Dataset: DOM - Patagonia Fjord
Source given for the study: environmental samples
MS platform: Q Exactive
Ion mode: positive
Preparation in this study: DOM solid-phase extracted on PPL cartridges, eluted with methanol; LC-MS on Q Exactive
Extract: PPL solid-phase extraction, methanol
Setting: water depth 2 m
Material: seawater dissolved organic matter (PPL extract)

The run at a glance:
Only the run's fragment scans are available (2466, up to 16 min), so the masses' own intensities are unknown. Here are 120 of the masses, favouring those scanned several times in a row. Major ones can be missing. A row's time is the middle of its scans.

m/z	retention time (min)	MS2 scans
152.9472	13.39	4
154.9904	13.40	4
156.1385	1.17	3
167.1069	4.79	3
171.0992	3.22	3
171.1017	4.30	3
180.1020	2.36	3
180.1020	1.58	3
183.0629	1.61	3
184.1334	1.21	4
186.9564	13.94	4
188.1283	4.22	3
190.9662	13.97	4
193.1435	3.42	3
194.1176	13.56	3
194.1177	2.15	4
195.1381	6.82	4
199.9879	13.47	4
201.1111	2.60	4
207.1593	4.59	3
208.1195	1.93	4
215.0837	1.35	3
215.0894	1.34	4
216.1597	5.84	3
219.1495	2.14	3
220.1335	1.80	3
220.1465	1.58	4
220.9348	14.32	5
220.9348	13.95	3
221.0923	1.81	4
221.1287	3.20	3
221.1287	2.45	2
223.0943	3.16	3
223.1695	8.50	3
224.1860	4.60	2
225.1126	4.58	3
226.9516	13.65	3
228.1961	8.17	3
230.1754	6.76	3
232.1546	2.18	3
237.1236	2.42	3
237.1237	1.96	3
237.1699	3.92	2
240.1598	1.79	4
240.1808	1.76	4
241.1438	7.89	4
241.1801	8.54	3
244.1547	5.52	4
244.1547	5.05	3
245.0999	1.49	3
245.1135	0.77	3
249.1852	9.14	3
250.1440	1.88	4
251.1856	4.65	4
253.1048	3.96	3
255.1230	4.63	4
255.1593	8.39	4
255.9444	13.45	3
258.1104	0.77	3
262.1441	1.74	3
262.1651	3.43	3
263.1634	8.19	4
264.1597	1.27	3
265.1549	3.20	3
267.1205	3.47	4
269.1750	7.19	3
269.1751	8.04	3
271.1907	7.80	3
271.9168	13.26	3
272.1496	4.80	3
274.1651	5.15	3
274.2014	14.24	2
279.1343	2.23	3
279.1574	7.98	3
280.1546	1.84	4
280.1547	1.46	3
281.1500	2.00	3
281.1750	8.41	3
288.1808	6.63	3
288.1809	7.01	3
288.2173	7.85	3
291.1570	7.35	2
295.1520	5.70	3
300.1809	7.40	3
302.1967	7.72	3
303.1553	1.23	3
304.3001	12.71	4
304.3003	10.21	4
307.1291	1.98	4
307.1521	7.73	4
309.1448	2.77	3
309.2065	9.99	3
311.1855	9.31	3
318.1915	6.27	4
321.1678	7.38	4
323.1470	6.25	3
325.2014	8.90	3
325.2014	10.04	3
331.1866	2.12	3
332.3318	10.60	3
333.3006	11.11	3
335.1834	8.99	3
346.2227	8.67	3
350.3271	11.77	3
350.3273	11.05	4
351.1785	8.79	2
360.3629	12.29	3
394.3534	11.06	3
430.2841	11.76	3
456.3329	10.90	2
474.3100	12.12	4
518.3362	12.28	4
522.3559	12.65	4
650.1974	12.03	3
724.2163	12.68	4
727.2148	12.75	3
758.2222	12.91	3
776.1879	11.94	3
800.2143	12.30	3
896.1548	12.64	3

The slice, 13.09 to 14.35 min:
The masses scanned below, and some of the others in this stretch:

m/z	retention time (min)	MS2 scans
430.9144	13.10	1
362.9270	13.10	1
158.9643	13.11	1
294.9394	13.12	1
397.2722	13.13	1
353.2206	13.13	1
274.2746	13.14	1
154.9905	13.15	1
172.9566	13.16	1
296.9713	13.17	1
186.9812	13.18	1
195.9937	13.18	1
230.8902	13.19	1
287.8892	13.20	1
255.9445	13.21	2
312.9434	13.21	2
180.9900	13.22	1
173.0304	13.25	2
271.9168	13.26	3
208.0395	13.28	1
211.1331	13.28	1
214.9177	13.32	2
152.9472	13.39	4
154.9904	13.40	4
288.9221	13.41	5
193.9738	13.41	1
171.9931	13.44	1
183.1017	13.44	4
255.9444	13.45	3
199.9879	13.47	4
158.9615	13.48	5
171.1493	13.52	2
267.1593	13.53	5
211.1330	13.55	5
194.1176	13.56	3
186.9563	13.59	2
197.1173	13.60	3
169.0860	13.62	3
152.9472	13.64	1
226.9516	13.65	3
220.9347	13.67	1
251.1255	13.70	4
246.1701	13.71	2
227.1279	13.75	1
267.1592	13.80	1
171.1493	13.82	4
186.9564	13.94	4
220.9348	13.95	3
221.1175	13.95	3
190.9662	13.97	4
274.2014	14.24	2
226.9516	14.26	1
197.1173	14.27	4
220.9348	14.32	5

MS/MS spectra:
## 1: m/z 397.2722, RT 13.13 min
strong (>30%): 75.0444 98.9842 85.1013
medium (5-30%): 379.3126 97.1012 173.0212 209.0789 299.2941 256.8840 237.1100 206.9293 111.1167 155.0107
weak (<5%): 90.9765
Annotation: Tentatively the lipid LPA O-16:0 (C19H41O6P, [M+H]+).
Assigned peaks: 299.2941 C19H39O2+ (loss of H3PO4) | 173.0212 C3H10O6P+ | 155.0107 C3H8O5P+ | 111.1167 C8H15+ | 98.9842 H4O4P+ | 97.1012 C7H13+ | 85.1013 C6H13+ | 75.0444 C3H7O2+

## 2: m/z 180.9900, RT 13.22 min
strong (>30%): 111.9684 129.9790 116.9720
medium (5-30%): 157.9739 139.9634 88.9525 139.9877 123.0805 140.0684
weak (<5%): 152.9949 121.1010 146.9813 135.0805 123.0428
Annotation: Reads as inorganic or metal-containing ion.

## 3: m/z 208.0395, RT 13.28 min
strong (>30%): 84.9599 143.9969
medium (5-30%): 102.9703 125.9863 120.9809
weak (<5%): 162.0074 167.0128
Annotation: Reads as calcium adduct ion (CaC7H10N3O2+).

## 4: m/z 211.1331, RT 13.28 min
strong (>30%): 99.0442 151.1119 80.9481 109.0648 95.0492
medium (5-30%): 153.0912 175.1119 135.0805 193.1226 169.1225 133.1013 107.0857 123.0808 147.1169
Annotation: Composition C12H19O3+; not identified further.
Assigned peaks: 193.1226 C12H17O2+ (loss of H2O) | 175.1119 C12H15O+ (loss of 2 H2O) | 169.1225 C10H17O2+ (loss of C2H2O) | 153.0912 C9H13O2+ (loss of C3H6O) | 151.1119 C10H15O+ (loss of C2H4O2) | 147.1169 C11H15+ (loss of CH2O2 + H2O) | 135.0805 C9H11O+ (loss of C3H8O2) | 133.1013 C10H13+ (loss of C2H6O3) | 109.0648 C7H9O+ | 107.0857 C8H11+ | 99.0442 C5H7O2+ | 95.0492 C6H7O+

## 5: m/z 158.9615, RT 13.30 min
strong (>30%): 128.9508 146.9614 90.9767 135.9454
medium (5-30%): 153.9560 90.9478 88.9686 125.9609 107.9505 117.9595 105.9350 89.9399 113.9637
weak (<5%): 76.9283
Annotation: Reads as salt cluster ion.

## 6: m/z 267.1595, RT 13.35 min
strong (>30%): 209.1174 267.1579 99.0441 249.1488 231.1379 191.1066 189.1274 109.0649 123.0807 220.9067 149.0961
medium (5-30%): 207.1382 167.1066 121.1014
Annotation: Composition C15H23O4+; not identified further.
Assigned peaks: 267.1579 precursor | 249.1488 C15H21O3+ (loss of H2O) | 231.1379 C15H19O2+ (loss of 2 H2O) | 209.1174 C12H17O3+ (loss of C3H6O) | 207.1382 C13H19O2+ (loss of C2H4O2) | 191.1066 C12H15O2+ (loss of C3H8O2) | 189.1274 C13H17O+ (loss of C2H6O3) | 167.1066 C10H15O2+ | 149.0961 C10H13O+ | 109.0649 C7H9O+ | 99.0441 C5H7O2+

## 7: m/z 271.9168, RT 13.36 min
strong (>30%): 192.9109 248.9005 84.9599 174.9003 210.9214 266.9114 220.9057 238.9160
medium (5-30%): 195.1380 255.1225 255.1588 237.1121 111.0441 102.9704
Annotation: Reads as inorganic or metal-containing ion.

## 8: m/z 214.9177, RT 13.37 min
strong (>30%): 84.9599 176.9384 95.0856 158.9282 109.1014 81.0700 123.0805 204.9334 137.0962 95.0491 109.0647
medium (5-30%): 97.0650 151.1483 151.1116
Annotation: Reads as inorganic or metal-containing ion. This scan alone may not settle the call.

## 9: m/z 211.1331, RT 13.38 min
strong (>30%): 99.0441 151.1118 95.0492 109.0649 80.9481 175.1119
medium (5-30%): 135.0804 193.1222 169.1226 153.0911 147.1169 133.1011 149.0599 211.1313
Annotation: Composition C12H19O3+; not identified further.
Assigned peaks: 211.1313 precursor | 193.1222 C12H17O2+ (loss of H2O) | 175.1119 C12H15O+ (loss of 2 H2O) | 169.1226 C10H17O2+ (loss of C2H2O) | 153.0911 C9H13O2+ (loss of C3H6O) | 151.1118 C10H15O+ (loss of C2H4O2) | 149.0599 C9H9O2+ | 147.1169 C11H15+ (loss of CH2O2 + H2O) | 135.0804 C9H11O+ (loss of C3H8O2) | 133.1011 C10H13+ (loss of C2H6O3) | 109.0649 C7H9O+ | 99.0441 C5H7O2+ | 95.0492 C6H7O+

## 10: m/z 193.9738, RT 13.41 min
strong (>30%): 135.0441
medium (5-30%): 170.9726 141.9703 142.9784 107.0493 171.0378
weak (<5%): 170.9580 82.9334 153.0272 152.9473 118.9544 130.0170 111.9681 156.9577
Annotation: Reads as inorganic or metal-containing ion.

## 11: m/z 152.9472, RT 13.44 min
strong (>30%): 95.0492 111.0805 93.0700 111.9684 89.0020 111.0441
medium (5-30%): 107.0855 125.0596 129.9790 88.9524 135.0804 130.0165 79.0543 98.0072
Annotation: Unknown.

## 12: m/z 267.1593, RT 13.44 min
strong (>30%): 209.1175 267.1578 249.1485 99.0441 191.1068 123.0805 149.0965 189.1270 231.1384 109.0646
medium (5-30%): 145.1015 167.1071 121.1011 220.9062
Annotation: Composition C15H23O4+; not identified further.
Assigned peaks: 267.1578 precursor | 249.1485 C15H21O3+ (loss of H2O) | 231.1384 C15H19O2+ (loss of 2 H2O) | 209.1175 C12H17O3+ (loss of C3H6O) | 191.1068 C12H15O2+ (loss of C3H8O2) | 189.1270 C13H17O+ (loss of C2H6O3) | 167.1071 C10H15O2+ | 149.0965 C10H13O+ | 145.1015 C11H13+ | 109.0646 C7H9O+ | 99.0441 C5H7O2+

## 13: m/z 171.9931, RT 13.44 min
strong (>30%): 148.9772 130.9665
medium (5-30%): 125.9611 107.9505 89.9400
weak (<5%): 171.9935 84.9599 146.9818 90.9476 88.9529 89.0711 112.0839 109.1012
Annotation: Reads as inorganic or metal-containing ion.

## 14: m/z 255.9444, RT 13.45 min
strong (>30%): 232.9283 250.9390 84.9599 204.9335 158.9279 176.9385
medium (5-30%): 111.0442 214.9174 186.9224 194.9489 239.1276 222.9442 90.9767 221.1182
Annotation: Reads as inorganic or metal-containing ion. This scan alone may not settle the call.

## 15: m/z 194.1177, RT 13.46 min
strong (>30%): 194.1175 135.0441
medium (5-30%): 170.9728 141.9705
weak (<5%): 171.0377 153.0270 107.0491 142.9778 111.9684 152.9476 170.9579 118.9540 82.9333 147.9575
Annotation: Composition C11H16NO2+; not identified further.
Ranked candidates for C11H16NO2 [M]+: (4-carboxyphenyl)methyl-trimethylazanium, C[N+](C)(C)Cc1ccc(C(=O)O)cc1: 0.49 | none of these: 0.51
Assigned peaks: 194.1175 precursor | 135.0441 C8H7O2+ (loss of C3H9N) | 107.0491 C7H7O+ (loss of C4H9NO)

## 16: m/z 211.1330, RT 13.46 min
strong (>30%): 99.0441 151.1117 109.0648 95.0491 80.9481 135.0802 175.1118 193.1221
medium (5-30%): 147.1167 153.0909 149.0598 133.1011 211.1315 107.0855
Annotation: Composition C12H19O3+; not identified further.
Assigned peaks: 211.1315 precursor | 193.1221 C12H17O2+ (loss of H2O) | 175.1118 C12H15O+ (loss of 2 H2O) | 153.0909 C9H13O2+ (loss of C3H6O) | 151.1117 C10H15O+ (loss of C2H4O2) | 149.0598 C9H9O2+ | 147.1167 C11H15+ (loss of CH2O2 + H2O) | 135.0802 C9H11O+ (loss of C3H8O2) | 133.1011 C10H13+ (loss of C2H6O3) | 109.0648 C7H9O+ | 107.0855 C8H11+ | 99.0441 C5H7O2+ | 95.0491 C6H7O+

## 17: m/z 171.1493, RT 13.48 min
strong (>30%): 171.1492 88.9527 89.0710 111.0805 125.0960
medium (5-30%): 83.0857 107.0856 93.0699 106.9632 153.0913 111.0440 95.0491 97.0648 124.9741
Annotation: Ion C9H19N2O+, likely [M+H]+ of C9H18N2O; structure open.
Assigned peaks: 171.1492 precursor | 125.0960 C8H13O+ (loss of CH6N2) | 111.0805 C7H11O+ (loss of C2H8N2) | 107.0856 C8H11+ | 97.0648 C6H9O+ (loss of C3H10N2) | 93.0699 C7H9+ | 89.0710 C3H9N2O+ (loss of C6H10) | 83.0857 C6H11+ (loss of C3H8N2O)

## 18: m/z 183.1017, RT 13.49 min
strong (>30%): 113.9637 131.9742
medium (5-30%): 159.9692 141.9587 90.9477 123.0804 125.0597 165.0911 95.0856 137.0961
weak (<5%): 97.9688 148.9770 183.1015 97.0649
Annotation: Reads as inorganic or metal-containing ion.

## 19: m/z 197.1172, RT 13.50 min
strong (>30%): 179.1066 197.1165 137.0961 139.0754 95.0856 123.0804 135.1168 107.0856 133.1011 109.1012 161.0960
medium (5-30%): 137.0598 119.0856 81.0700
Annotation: Ion C11H17O3+, likely [M+H]+ of C11H16O3; structure open.
Ranked candidates for C11H16O3 [M+H]+: Loliolide, CC1(C)CC(O)CC2(C)OC(=O)C=C12: 0.15 | none of these: 0.85
Assigned peaks: 197.1165 precursor | 179.1066 C11H15O2+ (loss of H2O) | 161.0960 C11H13O+ (loss of 2 H2O) | 139.0754 C8H11O2+ (loss of C3H6O) | 137.0961 C9H13O+ (loss of C2H4O2) | 137.0598 C8H9O2+ (loss of C3H8O) | 135.1168 C10H15+ (loss of CH2O3) | 133.1011 C10H13+ (loss of CH2O2 + H2O) | 119.0856 C9H11+ (loss of C2H6O3) | 109.1012 C8H13+ (loss of C3H4O3) | 107.0856 C8H11+ (loss of C3H6O3) | 95.0856 C7H11+ | 81.0700 C6H9+

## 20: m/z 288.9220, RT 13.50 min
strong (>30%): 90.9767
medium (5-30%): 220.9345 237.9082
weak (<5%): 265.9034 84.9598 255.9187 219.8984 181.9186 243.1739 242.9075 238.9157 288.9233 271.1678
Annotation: Reads as inorganic or metal-containing ion.

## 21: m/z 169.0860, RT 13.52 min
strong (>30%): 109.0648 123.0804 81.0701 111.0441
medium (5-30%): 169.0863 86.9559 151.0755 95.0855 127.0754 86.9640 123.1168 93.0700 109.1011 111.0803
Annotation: Composition C9H13O3+; not identified further.
Ranked candidates for C9H12O3 [M+H]+: 3-methyl-2-(3-oxobutyl)-2H-furan-5-one, CC(=O)CCC1OC(=O)C=C1C: 0.18 | Epoxyoxophorone, CC1(C)CC(=O)C2OC2(C)C1=O: 0.04 | 2-(3-oxobutyl)cyclopentane-1,3-dione, CC(=O)CCC1C(=O)CCC1=O: 0.03 | CC(=O)CCC1=C(C)COC1=O (in silico): 0.03 | none of these: 0.72
Assigned peaks: 169.0863 precursor | 151.0755 C9H11O2+ (loss of H2O) | 127.0754 C7H11O2+ (loss of C2H2O) | 111.0803 C7H11O+ (loss of C2H2O2) | 111.0441 C6H7O2+ (loss of C3H6O) | 109.0648 C7H9O+ (loss of C2H4O2) | 95.0855 C7H11+ (loss of C2H2O3) | 93.0700 C7H9+ (loss of C2H4O3) | 81.0701 C6H9+ (loss of C3H4O3)

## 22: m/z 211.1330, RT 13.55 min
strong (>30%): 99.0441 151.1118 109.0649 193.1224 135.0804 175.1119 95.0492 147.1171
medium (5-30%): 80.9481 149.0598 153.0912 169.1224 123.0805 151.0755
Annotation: Composition C12H19O3+; not identified further.
Assigned peaks: 193.1224 C12H17O2+ (loss of H2O) | 175.1119 C12H15O+ (loss of 2 H2O) | 169.1224 C10H17O2+ (loss of C2H2O) | 153.0912 C9H13O2+ (loss of C3H6O) | 151.1118 C10H15O+ (loss of C2H4O2) | 151.0755 C9H11O2+ (loss of C3H8O) | 149.0598 C9H9O2+ | 147.1171 C11H15+ (loss of CH2O2 + H2O) | 135.0804 C9H11O+ (loss of C3H8O2) | 109.0649 C7H9O+ | 99.0441 C5H7O2+ | 95.0492 C6H7O+

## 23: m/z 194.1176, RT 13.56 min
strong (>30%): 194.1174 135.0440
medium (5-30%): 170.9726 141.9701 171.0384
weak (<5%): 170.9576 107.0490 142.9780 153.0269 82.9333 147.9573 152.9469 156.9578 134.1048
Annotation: Composition C11H16NO2+; not identified further. This scan alone may not settle the call.
Ranked candidates for C11H16NO2 [M]+: (4-carboxyphenyl)methyl-trimethylazanium, C[N+](C)(C)Cc1ccc(C(=O)O)cc1: 0.39 | none of these: 0.61
Assigned peaks: 194.1174 precursor | 135.0440 C8H7O2+ (loss of C3H9N) | 107.0490 C7H7O+ (loss of C4H9NO)

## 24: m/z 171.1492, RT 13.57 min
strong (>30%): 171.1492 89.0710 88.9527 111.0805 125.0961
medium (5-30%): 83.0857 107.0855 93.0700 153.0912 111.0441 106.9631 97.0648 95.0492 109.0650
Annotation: Ion C9H19N2O+, likely [M+H]+ of C9H18N2O; structure open.
Assigned peaks: 171.1492 precursor | 125.0961 C8H13O+ (loss of CH6N2) | 111.0805 C7H11O+ (loss of C2H8N2) | 107.0855 C8H11+ | 97.0648 C6H9O+ (loss of C3H10N2) | 93.0700 C7H9+ | 89.0710 C3H9N2O+ (loss of C6H10) | 83.0857 C6H11+ (loss of C3H8N2O)

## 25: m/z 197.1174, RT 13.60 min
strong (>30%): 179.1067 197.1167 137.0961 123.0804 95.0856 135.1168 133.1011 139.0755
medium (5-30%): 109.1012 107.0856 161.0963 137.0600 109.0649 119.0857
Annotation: Ion C11H17O3+, likely [M+H]+ of C11H16O3; structure open.
Ranked candidates for C11H16O3 [M+H]+: Loliolide, CC1(C)CC(O)CC2(C)OC(=O)C=C12: 0.15 | none of these: 0.85
Assigned peaks: 197.1167 precursor | 179.1067 C11H15O2+ (loss of H2O) | 161.0963 C11H13O+ (loss of 2 H2O) | 139.0755 C8H11O2+ (loss of C3H6O) | 137.0961 C9H13O+ (loss of C2H4O2) | 137.0600 C8H9O2+ (loss of C3H8O) | 135.1168 C10H15+ (loss of CH2O3) | 133.1011 C10H13+ (loss of CH2O2 + H2O) | 119.0857 C9H11+ (loss of C2H6O3) | 109.1012 C8H13+ (loss of C3H4O3) | 109.0649 C7H9O+ (loss of C4H8O2) | 107.0856 C8H11+ (loss of C3H6O3) | 95.0856 C7H11+

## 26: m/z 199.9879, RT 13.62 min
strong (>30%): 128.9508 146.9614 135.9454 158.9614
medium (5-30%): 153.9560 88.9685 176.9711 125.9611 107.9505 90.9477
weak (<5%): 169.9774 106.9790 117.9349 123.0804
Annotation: Reads as inorganic or metal-containing ion.

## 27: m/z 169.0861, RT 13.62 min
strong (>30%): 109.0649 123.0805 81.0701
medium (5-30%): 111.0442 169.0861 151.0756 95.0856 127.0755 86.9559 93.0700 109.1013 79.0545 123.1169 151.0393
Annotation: Composition C9H13O3+; not identified further.
Assigned peaks: 169.0861 precursor | 151.0756 C9H11O2+ (loss of H2O) | 127.0755 C7H11O2+ (loss of C2H2O) | 111.0442 C6H7O2+ (loss of C3H6O) | 109.0649 C7H9O+ (loss of C2H4O2) | 95.0856 C7H11+ (loss of C2H2O3) | 93.0700 C7H9+ (loss of C2H4O3) | 81.0701 C6H9+ (loss of C3H4O3) | 79.0545 C6H7+ (loss of C3H6O3)

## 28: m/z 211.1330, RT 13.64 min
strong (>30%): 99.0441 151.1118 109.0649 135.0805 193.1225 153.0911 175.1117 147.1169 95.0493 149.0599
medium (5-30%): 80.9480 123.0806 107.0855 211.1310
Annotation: Composition C12H19O3+; not identified further.
Assigned peaks: 211.1310 precursor | 193.1225 C12H17O2+ (loss of H2O) | 175.1117 C12H15O+ (loss of 2 H2O) | 153.0911 C9H13O2+ (loss of C3H6O) | 151.1118 C10H15O+ (loss of C2H4O2) | 149.0599 C9H9O2+ | 147.1169 C11H15+ (loss of CH2O2 + H2O) | 135.0805 C9H11O+ (loss of C3H8O2) | 109.0649 C7H9O+ | 107.0855 C8H11+ | 99.0441 C5H7O2+ | 95.0493 C6H7O+

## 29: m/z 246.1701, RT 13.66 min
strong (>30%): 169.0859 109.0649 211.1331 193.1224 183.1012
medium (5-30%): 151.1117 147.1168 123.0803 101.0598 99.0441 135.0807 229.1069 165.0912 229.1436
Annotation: Composition C12H24NO4+; not identified further.
Assigned peaks: 229.1436 C12H21O4+ (loss of NH3) | 211.1331 C12H19O3+ (loss of H2O + NH3) | 193.1224 C12H17O2+ (loss of 2 H2O + NH3) | 183.1012 C10H15O3+ | 169.0859 C9H13O3+ | 165.0912 C10H13O2+ | 151.1117 C10H15O+ | 147.1168 C11H15+ | 135.0807 C9H11O+ | 109.0649 C7H9O+ | 101.0598 C5H9O2+ | 99.0441 C5H7O2+

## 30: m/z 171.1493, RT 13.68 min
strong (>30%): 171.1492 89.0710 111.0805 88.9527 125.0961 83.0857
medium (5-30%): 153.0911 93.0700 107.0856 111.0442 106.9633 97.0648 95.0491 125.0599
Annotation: Ion C9H19N2O+, likely [M+H]+ of C9H18N2O; structure open.
Assigned peaks: 171.1492 precursor | 125.0961 C8H13O+ (loss of CH6N2) | 111.0805 C7H11O+ (loss of C2H8N2) | 107.0856 C8H11+ | 97.0648 C6H9O+ (loss of C3H10N2) | 93.0700 C7H9+ | 89.0710 C3H9N2O+ (loss of C6H10) | 83.0857 C6H11+ (loss of C3H8N2O)

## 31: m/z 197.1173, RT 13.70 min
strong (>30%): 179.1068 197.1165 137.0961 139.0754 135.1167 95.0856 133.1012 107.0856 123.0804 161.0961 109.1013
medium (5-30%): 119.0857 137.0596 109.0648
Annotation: Ion C11H17O3+, likely [M+H]+ of C11H16O3; structure open.
Ranked candidates for C11H16O3 [M+H]+: Loliolide, CC1(C)CC(O)CC2(C)OC(=O)C=C12: 0.15 | none of these: 0.85
Assigned peaks: 197.1165 precursor | 179.1068 C11H15O2+ (loss of H2O) | 161.0961 C11H13O+ (loss of 2 H2O) | 139.0754 C8H11O2+ (loss of C3H6O) | 137.0961 C9H13O+ (loss of C2H4O2) | 137.0596 C8H9O2+ (loss of C3H8O) | 135.1167 C10H15+ (loss of CH2O3) | 133.1012 C10H13+ (loss of CH2O2 + H2O) | 119.0857 C9H11+ (loss of C2H6O3) | 109.1013 C8H13+ (loss of C3H4O3) | 109.0648 C7H9O+ (loss of C4H8O2) | 107.0856 C8H11+ (loss of C3H6O3) | 95.0856 C7H11+

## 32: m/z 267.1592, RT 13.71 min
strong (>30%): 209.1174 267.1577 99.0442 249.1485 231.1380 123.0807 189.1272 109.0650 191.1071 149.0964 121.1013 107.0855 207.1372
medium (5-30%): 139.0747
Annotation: Composition C15H23O4+; not identified further.
Assigned peaks: 267.1577 precursor | 249.1485 C15H21O3+ (loss of H2O) | 231.1380 C15H19O2+ (loss of 2 H2O) | 209.1174 C12H17O3+ (loss of C3H6O) | 207.1372 C13H19O2+ (loss of C2H4O2) | 191.1071 C12H15O2+ (loss of C3H8O2) | 189.1272 C13H17O+ (loss of C2H6O3) | 149.0964 C10H13O+ | 139.0747 C8H11O2+ | 109.0650 C7H9O+ | 107.0855 C8H11+ | 99.0442 C5H7O2+

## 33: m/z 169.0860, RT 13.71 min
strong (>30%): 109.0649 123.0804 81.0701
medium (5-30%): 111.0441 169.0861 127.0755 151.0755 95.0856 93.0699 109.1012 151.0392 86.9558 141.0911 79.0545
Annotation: Composition C9H13O3+; not identified further.
Assigned peaks: 169.0861 precursor | 151.0755 C9H11O2+ (loss of H2O) | 141.0911 C8H13O2+ (loss of CO) | 127.0755 C7H11O2+ (loss of C2H2O) | 111.0441 C6H7O2+ (loss of C3H6O) | 109.0649 C7H9O+ (loss of C2H4O2) | 95.0856 C7H11+ (loss of C2H2O3) | 93.0699 C7H9+ (loss of C2H4O3) | 81.0701 C6H9+ (loss of C3H4O3) | 79.0545 C6H7+ (loss of C3H6O3)

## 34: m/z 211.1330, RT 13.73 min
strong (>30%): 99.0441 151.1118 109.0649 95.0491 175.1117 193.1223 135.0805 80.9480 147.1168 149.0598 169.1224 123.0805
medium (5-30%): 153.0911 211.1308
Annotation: Composition C12H19O3+; not identified further.
Assigned peaks: 211.1308 precursor | 193.1223 C12H17O2+ (loss of H2O) | 175.1117 C12H15O+ (loss of 2 H2O) | 169.1224 C10H17O2+ (loss of C2H2O) | 153.0911 C9H13O2+ (loss of C3H6O) | 151.1118 C10H15O+ (loss of C2H4O2) | 149.0598 C9H9O2+ | 147.1168 C11H15+ (loss of CH2O2 + H2O) | 135.0805 C9H11O+ (loss of C3H8O2) | 109.0649 C7H9O+ | 99.0441 C5H7O2+ | 95.0491 C6H7O+

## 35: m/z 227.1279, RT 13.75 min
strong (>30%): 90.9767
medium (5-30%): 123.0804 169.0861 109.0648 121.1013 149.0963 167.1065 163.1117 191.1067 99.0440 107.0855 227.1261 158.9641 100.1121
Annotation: Ion C12H19O4+, likely [M+H]+ of C12H18O4; structure open. Much of the strong signal is not assigned to this ion.

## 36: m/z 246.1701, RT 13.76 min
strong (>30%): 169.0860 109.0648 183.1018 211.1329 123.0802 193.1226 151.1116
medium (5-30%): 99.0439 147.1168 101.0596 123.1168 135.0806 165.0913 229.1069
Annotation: Composition C12H24NO4+; not identified further.
Assigned peaks: 211.1329 C12H19O3+ (loss of H2O + NH3) | 193.1226 C12H17O2+ (loss of 2 H2O + NH3) | 183.1018 C10H15O3+ | 169.0860 C9H13O3+ | 165.0913 C10H13O2+ | 151.1116 C10H15O+ | 147.1168 C11H15+ | 135.0806 C9H11O+ | 123.1168 C9H15+ | 109.0648 C7H9O+ | 101.0596 C5H9O2+ | 99.0439 C5H7O2+

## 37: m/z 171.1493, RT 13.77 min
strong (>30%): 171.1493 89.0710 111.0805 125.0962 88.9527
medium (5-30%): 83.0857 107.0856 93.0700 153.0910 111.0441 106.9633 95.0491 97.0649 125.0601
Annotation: Ion C9H19N2O+, likely [M+H]+ of C9H18N2O; structure open.
Assigned peaks: 171.1493 precursor | 125.0962 C8H13O+ (loss of CH6N2) | 111.0805 C7H11O+ (loss of C2H8N2) | 107.0856 C8H11+ | 97.0649 C6H9O+ (loss of C3H10N2) | 93.0700 C7H9+ | 89.0710 C3H9N2O+ (loss of C6H10) | 83.0857 C6H11+ (loss of C3H8N2O)

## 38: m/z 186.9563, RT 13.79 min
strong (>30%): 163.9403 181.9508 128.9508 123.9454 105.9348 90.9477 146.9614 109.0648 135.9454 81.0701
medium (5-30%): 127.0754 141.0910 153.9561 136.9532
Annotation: Reads as inorganic or metal-containing ion.

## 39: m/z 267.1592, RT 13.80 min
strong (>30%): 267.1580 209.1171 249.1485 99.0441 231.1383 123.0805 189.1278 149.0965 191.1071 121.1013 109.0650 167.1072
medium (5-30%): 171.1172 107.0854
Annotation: Composition C15H23O4+; not identified further.
Assigned peaks: 267.1580 precursor | 249.1485 C15H21O3+ (loss of H2O) | 231.1383 C15H19O2+ (loss of 2 H2O) | 209.1171 C12H17O3+ (loss of C3H6O) | 191.1071 C12H15O2+ (loss of C3H8O2) | 189.1278 C13H17O+ (loss of C2H6O3) | 171.1172 C13H15+ | 167.1072 C10H15O2+ | 149.0965 C10H13O+ | 109.0650 C7H9O+ | 107.0854 C8H11+ | 99.0441 C5H7O2+

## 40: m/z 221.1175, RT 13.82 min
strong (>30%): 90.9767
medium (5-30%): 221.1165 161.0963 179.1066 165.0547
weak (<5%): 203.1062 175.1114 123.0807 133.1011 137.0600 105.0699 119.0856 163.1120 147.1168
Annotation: Composition C13H17O3+; not identified further. Much of the strong signal is not assigned to this ion.

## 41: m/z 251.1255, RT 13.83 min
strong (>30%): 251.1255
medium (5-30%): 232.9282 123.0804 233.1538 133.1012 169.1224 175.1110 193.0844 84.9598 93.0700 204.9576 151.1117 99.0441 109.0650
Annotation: Ion C12H20NaO4+, likely [M+Na]+ of C12H20O4; structure open.
Assigned peaks: 251.1255 precursor | 193.0844 C9H14NaO3+ (loss of C3H6O) | 175.1110 C12H15O+ | 169.1224 C10H17O2+ (loss of C2H3NaO2) | 151.1117 C10H15O+ | 133.1012 C10H13+ | 109.0650 C7H9O+ | 99.0441 C5H7O2+ | 93.0700 C7H9+

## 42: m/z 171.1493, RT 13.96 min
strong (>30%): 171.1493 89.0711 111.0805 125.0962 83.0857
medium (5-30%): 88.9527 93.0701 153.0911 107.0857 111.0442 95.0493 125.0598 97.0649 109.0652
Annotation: Ion C9H19N2O+, likely [M+H]+ of C9H18N2O; structure open.
Ranked candidates for C9H18N2O [M+H]+: 2-amino-N-cyclohexylpropanamide, CC(N)C(=O)NC1CCCCC1: 0.05 | 2-(methylamino)-N-(1-methylcyclopentyl)acetamide, CNCC(=O)NC1(C)CCCC1: 0.04 | 1-Cyclohexyl-3-ethylurea, CCNC(=O)NC1CCCCC1: 0.03 | none of these: 0.88
Assigned peaks: 171.1493 precursor | 125.0962 C8H13O+ (loss of CH6N2) | 111.0805 C7H11O+ (loss of C2H8N2) | 107.0857 C8H11+ | 97.0649 C6H9O+ (loss of C3H10N2) | 93.0701 C7H9+ | 89.0711 C3H9N2O+ (loss of C6H10) | 83.0857 C6H11+ (loss of C3H8N2O)

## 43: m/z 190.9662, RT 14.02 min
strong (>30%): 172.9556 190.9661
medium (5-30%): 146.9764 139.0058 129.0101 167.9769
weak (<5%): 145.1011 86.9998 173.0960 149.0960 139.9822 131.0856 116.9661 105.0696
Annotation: Ion C7H5Cl2O2+, likely [M+H]+ of C7H4Cl2O2; structure open. Likely class: Benzene and substituted derivatives.
Ranked candidates for C7H4Cl2O2 [M+H]+: 2,4-Dichlorobenzoic acid, O=C(O)c1ccc(Cl)cc1Cl: 0.38 | 2,6-dichlorobenzoic acid, O=C(O)c1c(Cl)cccc1Cl: 0.10 | 2,5-dichlorobenzoic acid, O=C(O)c1cc(Cl)ccc1Cl: 0.09 | 3,4-dichlorobenzoic acid, O=C(O)c1ccc(Cl)c(Cl)c1: 0.05 | 2,3-dichlorobenzoic acid, O=C(O)c1cccc(Cl)c1Cl: 0.05 | none of these: 0.33
Assigned peaks: 190.9661 precursor | 172.9556 C7H3Cl2O+ (loss of H2O) | 146.9764 C6H5Cl2+ (loss of CO2)

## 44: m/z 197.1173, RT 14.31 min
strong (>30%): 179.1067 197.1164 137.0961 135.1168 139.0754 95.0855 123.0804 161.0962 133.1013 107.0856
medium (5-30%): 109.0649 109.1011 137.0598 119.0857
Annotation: [M+H]+ of C11H16O3; best candidate, uncertain: Loliolide, CC1(C)CC(O)CC2(C)OC(=O)C=C12.
Ranked candidates for C11H16O3 [M+H]+: Loliolide, CC1(C)CC(O)CC2(C)OC(=O)C=C12: 0.51 | none of these: 0.49
Assigned peaks: 197.1164 precursor | 179.1067 C11H15O2+ (loss of H2O) | 161.0962 C11H13O+ (loss of 2 H2O) | 139.0754 C8H11O2+ (loss of C3H6O) | 137.0961 C9H13O+ (loss of C2H4O2) | 137.0598 C8H9O2+ (loss of C3H8O) | 135.1168 C10H15+ (loss of CH2O3) | 133.1013 C10H13+ (loss of CH2O2 + H2O) | 119.0857 C9H11+ (loss of C2H6O3) | 109.1011 C8H13+ (loss of C3H4O3) | 109.0649 C7H9O+ (loss of C4H8O2) | 107.0856 C8H11+ (loss of C3H6O3) | 95.0855 C7H11+

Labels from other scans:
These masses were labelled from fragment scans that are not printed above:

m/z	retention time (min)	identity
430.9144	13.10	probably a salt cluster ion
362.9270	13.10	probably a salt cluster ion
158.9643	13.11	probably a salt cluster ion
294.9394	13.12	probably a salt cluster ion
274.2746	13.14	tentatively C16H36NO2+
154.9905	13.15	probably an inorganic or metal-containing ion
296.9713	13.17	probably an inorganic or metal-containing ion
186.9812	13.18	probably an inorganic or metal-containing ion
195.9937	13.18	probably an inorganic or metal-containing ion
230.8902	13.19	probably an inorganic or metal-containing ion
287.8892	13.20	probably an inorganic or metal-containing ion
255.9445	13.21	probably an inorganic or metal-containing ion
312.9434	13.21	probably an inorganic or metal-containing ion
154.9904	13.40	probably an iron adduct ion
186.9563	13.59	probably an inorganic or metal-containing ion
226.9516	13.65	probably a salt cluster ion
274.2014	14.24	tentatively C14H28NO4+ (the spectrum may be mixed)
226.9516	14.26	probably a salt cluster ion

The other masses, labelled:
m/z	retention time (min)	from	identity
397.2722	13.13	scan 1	tentatively LPA O-16:0, C19H41O6P [M+H]+
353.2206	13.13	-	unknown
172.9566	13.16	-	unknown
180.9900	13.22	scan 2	probably an inorganic or metal-containing ion
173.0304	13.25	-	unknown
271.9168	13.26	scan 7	probably an inorganic or metal-containing ion
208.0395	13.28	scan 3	probably a calcium adduct ion
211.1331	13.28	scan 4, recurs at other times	C12H19O3+ (perhaps background, or a peak's tail)
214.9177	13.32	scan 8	probably an inorganic or metal-containing ion
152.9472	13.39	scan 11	unknown
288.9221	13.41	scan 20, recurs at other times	probably an inorganic or metal-containing ion (perhaps background, or a peak's tail)
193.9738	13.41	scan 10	probably an inorganic or metal-containing ion
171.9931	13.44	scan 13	probably an inorganic or metal-containing ion
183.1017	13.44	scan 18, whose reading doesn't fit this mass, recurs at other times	unknown (perhaps background, or a peak's tail)
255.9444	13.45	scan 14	probably an inorganic or metal-containing ion
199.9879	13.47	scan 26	probably an inorganic or metal-containing ion
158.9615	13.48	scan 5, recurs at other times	probably a salt cluster ion (perhaps background, or a peak's tail)
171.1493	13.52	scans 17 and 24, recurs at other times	probably C9H18N2O [M+H]+ (perhaps background, or a peak's tail)
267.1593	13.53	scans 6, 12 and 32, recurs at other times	C15H23O4+ (perhaps background, or a peak's tail)
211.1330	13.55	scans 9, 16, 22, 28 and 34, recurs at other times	C12H19O3+ (perhaps background, or a peak's tail)
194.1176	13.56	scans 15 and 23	C11H16NO2+
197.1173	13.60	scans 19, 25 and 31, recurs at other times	probably C11H16O3 [M+H]+ (perhaps background, or a peak's tail)
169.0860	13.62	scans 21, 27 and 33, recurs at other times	C9H13O3+ (perhaps background, or a peak's tail)
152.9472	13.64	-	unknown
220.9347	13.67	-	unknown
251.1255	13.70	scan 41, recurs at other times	probably C12H20O4 [M+Na]+ (perhaps background, or a peak's tail)
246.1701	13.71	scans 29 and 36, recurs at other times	C12H24NO4+ (perhaps background, or a peak's tail)
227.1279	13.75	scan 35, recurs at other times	probably C12H18O4 [M+H]+ (the spectrum may be mixed) (perhaps background, or a peak's tail)
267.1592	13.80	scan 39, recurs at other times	C15H23O4+ (perhaps background, or a peak's tail)
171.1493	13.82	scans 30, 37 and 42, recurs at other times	probably C9H18N2O [M+H]+ (perhaps background, or a peak's tail)
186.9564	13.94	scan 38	probably an inorganic or metal-containing ion
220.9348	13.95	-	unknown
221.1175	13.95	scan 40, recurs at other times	probably C13H17O3+ (the spectrum may be mixed) (perhaps background, or a peak's tail)
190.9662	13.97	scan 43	probably C7H4Cl2O2 [M+H]+
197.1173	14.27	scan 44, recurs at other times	tentatively Loliolide, C11H16O3 [M+H]+ (perhaps background, or a peak's tail)
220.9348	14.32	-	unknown